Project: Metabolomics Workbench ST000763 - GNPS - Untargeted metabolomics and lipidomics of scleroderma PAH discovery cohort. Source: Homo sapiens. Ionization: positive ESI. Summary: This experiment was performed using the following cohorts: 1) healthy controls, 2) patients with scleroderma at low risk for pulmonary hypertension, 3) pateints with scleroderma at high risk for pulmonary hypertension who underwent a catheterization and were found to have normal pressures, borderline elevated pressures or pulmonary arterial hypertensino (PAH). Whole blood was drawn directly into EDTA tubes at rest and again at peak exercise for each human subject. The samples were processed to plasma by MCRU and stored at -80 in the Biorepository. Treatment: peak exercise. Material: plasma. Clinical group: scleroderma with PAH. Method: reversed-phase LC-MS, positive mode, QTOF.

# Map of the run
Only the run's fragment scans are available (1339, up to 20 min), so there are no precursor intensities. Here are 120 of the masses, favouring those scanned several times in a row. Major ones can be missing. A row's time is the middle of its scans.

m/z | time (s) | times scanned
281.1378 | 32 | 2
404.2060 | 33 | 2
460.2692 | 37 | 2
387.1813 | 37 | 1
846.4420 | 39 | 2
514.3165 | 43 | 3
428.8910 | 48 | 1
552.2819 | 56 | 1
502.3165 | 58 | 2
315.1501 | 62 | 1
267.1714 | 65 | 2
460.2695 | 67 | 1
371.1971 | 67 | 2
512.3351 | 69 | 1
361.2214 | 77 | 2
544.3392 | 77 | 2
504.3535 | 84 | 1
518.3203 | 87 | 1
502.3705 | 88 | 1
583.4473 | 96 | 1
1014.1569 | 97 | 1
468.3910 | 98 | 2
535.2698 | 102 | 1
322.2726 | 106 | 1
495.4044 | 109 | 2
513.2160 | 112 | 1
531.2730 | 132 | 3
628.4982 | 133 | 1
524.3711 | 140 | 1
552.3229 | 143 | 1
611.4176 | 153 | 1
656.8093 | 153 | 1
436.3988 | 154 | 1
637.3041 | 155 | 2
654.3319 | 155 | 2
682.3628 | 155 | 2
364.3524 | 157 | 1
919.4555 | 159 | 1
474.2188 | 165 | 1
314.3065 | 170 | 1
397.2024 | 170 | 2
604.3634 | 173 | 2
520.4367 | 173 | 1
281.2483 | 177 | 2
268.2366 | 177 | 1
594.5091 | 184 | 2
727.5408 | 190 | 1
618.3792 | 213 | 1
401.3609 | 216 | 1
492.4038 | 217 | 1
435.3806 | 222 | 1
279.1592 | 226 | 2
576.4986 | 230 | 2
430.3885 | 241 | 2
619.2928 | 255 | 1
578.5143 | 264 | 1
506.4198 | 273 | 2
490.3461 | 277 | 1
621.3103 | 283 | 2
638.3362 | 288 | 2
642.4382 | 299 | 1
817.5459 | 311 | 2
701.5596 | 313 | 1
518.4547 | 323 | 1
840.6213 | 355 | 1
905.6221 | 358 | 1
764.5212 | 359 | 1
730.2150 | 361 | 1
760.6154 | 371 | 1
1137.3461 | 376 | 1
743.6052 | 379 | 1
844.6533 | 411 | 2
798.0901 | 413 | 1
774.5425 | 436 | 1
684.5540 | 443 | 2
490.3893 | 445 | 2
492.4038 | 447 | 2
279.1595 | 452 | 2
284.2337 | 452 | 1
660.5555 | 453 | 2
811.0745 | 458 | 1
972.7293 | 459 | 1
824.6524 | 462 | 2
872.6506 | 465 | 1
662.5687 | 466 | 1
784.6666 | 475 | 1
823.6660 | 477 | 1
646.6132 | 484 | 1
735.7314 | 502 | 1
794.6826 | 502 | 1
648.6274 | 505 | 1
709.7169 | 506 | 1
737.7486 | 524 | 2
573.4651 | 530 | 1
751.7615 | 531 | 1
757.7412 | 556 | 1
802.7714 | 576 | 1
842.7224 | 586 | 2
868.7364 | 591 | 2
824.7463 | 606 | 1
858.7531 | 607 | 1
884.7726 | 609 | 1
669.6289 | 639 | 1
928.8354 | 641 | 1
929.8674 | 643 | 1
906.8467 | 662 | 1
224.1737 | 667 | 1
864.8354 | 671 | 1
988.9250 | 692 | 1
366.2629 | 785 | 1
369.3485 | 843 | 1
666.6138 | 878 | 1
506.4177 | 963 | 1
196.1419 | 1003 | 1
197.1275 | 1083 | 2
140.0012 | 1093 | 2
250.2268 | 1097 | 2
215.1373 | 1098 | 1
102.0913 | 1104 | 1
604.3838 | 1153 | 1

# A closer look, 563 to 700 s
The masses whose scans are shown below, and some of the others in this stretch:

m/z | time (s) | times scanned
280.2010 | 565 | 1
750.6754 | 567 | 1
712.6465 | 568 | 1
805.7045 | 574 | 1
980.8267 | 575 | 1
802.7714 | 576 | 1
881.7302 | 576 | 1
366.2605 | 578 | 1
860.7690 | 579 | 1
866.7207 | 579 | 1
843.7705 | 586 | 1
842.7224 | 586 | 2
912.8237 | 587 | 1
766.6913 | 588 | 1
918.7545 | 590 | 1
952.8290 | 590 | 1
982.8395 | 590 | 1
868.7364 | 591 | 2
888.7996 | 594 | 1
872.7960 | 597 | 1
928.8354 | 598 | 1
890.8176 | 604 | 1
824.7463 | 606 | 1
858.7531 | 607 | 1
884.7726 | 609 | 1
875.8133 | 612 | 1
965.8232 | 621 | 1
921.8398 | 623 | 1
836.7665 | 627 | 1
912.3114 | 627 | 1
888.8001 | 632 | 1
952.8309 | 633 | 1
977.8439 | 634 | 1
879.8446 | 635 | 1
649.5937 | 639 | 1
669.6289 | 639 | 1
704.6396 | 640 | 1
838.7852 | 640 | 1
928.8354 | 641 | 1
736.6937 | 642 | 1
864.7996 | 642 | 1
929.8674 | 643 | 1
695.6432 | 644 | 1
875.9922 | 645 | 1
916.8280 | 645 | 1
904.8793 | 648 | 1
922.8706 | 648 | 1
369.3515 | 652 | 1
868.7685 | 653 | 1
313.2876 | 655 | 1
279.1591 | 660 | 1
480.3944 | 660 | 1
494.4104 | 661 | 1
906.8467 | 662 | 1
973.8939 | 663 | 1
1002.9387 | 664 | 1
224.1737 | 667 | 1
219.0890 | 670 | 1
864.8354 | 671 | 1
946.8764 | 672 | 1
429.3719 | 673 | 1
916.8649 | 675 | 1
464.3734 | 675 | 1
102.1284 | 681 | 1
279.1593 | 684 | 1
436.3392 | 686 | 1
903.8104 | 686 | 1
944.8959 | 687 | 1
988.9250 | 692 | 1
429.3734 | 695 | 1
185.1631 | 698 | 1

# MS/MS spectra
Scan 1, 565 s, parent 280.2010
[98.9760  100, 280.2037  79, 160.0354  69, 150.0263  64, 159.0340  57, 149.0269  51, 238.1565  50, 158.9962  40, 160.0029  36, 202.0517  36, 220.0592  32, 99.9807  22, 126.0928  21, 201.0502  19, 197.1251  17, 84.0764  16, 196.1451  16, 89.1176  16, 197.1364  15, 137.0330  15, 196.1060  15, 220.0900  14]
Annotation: Neutral losses: C3H6 to 238.1565. Low-mass fragments fit 126.0928 C7H12NO+.

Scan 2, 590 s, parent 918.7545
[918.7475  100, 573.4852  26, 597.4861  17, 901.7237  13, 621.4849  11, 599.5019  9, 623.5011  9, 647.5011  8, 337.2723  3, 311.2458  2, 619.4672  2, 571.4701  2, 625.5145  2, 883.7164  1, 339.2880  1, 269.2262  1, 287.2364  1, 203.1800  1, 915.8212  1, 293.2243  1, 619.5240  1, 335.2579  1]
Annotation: Formula only (level 4): ion C59H100NO6+; adduct uncertain.
Fragment ions: 918.7475 precursor; 883.7164 C59H95O5+ (loss of H2O + NH3); 287.2364 C20H31O+; 269.2262 C20H29+

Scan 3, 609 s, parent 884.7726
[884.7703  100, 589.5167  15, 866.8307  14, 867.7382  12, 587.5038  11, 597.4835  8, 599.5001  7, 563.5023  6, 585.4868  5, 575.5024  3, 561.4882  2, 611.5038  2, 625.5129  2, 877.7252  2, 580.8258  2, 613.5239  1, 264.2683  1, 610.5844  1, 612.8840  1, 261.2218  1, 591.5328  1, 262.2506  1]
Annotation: Composition C56H102NO6+; not identified further.

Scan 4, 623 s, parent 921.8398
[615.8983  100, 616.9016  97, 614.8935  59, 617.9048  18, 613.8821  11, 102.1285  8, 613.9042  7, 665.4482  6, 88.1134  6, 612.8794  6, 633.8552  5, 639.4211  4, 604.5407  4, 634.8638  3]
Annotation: Low-mass fragments fit 102.1285 C6H16N+, 88.1134 C5H14N+.

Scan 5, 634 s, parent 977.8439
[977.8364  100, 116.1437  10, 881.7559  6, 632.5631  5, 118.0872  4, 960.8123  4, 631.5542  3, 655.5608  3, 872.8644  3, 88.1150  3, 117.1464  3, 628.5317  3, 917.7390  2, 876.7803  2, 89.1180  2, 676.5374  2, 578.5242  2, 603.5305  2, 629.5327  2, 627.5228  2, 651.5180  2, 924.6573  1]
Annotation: Low-mass fragments fit 118.0872 C5H12NO2+, 116.1437 C7H18N+.

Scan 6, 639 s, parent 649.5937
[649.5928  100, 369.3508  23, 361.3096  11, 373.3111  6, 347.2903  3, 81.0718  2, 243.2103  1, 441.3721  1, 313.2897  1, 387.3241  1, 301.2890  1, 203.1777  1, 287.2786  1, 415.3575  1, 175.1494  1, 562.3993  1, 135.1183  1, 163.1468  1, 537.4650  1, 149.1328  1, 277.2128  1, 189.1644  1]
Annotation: Tentative composition C45H77O2+. Another ion of the same compound would help confirm this.

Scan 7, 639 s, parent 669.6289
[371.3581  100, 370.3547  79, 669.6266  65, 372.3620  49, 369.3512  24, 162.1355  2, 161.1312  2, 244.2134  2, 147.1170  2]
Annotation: Candidate ion formulas, none certain: C44H81N2O2+, score 0.71.

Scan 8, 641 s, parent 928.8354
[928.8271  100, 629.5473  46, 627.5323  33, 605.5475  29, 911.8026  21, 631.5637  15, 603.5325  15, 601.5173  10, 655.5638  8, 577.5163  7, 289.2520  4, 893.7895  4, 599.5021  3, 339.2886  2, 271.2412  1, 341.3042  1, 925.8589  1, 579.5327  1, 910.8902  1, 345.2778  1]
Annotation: The ion is best explained as C59H110NO6+.

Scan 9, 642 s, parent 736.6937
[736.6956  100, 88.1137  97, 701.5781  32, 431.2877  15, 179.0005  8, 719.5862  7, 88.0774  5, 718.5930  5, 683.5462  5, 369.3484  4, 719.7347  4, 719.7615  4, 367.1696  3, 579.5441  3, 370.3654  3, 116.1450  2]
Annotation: Composition C50H90NO2+; not identified further. A better scan would help confirm this.

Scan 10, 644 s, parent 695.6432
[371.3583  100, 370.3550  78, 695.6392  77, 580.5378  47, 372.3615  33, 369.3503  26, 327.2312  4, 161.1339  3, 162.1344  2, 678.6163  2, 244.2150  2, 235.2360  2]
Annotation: Candidate ion formulas, none certain: C41H83N4O4+, score 0.15.

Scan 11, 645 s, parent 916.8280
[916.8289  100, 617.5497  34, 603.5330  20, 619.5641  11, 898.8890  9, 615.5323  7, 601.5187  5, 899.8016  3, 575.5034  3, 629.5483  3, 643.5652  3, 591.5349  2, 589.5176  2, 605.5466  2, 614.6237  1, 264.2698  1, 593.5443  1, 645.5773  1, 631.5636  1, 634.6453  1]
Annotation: Tentative composition C58H108NO6+. The selected precursor is its M+2 isotope peak.

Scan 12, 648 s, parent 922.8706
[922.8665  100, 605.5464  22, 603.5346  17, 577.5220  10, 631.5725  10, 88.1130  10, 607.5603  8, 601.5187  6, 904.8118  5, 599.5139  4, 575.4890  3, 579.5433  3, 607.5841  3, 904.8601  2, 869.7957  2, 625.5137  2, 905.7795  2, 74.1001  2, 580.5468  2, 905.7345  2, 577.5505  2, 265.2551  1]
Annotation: Tentative composition C58H114NO6+. The selected precursor is its M+2 isotope peak.

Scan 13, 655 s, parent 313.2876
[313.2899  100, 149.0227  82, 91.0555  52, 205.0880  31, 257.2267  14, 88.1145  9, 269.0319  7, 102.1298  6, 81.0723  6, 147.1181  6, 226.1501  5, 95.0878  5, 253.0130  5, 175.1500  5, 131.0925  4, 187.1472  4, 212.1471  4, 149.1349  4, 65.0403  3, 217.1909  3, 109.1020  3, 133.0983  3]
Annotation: Neutral losses: C4H8 to 257.2267. Low-mass fragments fit 91.0555 C7H7+. Possible markers: 91.0555 (benzyl or tropylium).

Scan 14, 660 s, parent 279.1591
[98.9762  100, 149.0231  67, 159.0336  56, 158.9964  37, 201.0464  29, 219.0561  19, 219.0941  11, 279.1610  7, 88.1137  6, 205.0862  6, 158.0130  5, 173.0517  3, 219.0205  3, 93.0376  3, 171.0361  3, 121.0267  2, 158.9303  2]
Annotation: Likely calcium adduct ion: CaC10H27N2O4+. (p = 0.73)

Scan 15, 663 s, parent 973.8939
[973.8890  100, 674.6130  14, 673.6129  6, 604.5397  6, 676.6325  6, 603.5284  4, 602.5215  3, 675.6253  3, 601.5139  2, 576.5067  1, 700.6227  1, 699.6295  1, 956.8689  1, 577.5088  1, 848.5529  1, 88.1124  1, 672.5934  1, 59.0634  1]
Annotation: Tentative composition C62H118NO6+. (p = 0.86) Class: Glycerolipids. The selected precursor is its M+1 isotope peak.

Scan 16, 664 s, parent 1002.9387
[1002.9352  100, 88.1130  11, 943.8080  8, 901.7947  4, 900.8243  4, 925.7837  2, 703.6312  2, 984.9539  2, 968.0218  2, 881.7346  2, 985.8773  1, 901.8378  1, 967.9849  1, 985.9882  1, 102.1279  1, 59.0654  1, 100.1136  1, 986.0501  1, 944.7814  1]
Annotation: Low-mass fragments fit 102.1279 C6H16N+, 88.1130 C5H14N+.

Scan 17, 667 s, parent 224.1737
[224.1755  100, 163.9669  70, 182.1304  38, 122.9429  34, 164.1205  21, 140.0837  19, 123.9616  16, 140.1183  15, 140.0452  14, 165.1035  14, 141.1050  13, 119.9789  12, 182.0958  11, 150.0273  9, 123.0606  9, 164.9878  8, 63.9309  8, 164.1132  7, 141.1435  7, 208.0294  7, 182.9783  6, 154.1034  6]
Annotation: Unassigned.

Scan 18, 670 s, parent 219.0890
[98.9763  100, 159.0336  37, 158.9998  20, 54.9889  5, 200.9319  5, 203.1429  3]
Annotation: Reads as metal adduct ion. (p = 0.71)

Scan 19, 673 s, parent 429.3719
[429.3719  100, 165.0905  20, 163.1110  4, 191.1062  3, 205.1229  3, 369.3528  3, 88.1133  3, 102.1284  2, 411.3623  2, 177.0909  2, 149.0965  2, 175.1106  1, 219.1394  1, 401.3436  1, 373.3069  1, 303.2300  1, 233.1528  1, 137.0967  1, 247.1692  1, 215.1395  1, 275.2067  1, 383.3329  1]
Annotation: Composition C29H49O2+; not identified further. A better scan would help confirm this.

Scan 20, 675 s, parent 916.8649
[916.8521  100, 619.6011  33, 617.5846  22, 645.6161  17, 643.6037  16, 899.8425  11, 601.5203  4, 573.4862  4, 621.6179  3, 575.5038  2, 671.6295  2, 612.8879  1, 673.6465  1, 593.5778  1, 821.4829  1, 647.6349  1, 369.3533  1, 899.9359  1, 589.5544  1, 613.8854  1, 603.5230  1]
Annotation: Tentative composition C59H114NO5+.
Fragment ions: 899.8425 C59H111O5+ (loss of NH3); 643.6037 C43H79O3+; 621.6179 C41H81O3+; 619.6011 C41H79O3+; 575.5038 C37H67O4+

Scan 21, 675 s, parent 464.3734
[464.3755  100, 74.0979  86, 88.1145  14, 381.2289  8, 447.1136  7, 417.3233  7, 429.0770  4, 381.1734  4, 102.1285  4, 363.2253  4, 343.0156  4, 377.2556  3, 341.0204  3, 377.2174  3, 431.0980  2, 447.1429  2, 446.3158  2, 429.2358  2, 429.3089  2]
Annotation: Tentative composition C28H50NO4+. A better scan would help confirm this.

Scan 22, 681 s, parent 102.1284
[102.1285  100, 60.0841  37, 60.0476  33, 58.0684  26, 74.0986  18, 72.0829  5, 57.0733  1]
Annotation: Tentative composition C6H16N+. Some main peaks are unassigned, so the spectrum may be mixed.

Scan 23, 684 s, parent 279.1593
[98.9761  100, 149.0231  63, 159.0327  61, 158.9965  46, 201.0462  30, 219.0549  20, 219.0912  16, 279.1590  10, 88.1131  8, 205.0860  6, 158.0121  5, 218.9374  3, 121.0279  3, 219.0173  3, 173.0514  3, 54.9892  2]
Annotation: Likely calcium adduct ion: CaC10H27N2O4+. (p = 0.73)

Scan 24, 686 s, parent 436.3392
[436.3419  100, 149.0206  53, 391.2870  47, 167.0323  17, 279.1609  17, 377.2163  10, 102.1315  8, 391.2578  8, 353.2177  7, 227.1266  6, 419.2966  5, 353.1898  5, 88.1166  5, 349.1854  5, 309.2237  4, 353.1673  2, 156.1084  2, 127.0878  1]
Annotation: Tentative composition C26H46NO4+. A better scan would help confirm this.

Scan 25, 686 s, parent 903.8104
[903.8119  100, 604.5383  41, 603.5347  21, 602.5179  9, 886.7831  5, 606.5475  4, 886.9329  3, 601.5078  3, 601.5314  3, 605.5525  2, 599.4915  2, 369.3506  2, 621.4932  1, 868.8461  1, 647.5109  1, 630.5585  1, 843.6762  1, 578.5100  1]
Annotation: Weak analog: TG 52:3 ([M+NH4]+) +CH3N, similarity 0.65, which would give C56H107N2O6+.

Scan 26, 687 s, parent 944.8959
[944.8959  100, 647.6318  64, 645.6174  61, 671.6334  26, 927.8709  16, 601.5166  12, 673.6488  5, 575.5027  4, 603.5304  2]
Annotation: Neutral losses: NH3 to 927.8709. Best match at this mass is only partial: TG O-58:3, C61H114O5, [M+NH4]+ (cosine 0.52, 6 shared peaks).

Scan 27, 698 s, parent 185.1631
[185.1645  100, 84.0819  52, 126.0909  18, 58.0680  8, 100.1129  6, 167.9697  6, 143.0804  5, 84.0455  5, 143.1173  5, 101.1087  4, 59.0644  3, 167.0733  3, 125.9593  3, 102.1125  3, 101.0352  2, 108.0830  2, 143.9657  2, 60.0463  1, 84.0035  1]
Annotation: Tentative composition C10H21N2O+. (p = 0.89).
Fragment ions: 185.1645 precursor; 126.0909 C7H12NO+ (loss of C3H9N); 101.1087 C5H13N2+ (loss of C5H8O); 100.1129 C6H14N+ (loss of C4H7NO); 84.0819 C5H10N+; 84.0455 C4H6NO+

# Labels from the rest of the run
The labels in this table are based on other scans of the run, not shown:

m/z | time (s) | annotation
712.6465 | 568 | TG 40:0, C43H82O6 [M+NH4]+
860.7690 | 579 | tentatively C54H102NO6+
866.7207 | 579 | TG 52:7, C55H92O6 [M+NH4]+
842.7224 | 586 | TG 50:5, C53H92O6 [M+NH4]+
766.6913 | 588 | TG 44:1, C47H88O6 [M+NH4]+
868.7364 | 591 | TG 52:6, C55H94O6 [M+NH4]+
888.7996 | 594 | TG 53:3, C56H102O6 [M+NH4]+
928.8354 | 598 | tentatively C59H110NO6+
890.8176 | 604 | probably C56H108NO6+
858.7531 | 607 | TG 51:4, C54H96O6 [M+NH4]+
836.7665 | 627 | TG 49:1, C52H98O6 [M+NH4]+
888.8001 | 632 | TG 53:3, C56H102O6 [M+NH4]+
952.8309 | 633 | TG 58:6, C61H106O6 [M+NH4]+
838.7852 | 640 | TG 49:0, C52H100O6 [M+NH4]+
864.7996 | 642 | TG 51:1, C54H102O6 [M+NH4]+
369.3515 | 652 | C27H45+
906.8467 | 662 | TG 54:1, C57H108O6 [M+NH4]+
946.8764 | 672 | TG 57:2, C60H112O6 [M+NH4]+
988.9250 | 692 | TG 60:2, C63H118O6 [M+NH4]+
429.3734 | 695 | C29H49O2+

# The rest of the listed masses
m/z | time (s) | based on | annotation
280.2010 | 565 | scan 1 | not assigned
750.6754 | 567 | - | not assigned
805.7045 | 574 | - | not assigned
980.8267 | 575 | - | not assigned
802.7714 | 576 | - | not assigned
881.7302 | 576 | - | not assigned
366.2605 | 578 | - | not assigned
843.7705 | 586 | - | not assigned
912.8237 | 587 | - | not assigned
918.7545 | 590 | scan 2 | C59H100NO6+
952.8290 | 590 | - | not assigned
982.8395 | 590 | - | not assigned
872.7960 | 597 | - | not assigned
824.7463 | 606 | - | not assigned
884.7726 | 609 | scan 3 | probably C56H102NO6+
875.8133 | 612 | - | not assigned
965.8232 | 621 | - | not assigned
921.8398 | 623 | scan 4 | not assigned
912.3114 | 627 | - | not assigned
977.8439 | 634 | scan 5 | not assigned
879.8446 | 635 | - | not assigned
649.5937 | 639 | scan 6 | tentatively C45H77O2+
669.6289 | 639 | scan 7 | not assigned
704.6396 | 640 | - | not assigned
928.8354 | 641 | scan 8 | C59H110NO6+
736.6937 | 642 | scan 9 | probably C50H90NO2+
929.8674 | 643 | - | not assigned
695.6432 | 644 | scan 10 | not assigned
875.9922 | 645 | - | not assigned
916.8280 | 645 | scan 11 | perhaps an isotope peak of C58H108NO6+
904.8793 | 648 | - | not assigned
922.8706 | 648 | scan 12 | perhaps an isotope peak of C58H114NO6+
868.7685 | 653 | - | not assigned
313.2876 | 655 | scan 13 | not assigned
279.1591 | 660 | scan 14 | probably a calcium adduct ion
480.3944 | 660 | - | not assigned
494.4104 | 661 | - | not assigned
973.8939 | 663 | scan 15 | perhaps an isotope peak of C62H118NO6+
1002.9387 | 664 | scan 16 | not assigned
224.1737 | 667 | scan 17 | not assigned
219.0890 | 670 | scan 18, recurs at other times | probably a metal adduct ion (perhaps background, or a peak's tail)
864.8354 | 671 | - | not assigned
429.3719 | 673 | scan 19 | probably C29H49O2+
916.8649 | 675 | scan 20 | tentatively C59H114NO5+
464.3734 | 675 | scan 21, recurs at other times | tentatively C28H50NO4+ (perhaps background, or a peak's tail)
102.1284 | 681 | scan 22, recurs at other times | tentatively C6H16N+ (the spectrum may be mixed) (perhaps background, or a peak's tail)
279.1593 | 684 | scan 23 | probably a calcium adduct ion
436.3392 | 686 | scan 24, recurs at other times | tentatively C26H46NO4+ (perhaps background, or a peak's tail)
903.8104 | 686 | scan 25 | not assigned
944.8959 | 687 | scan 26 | not assigned
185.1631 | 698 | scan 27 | tentatively C10H21N2O+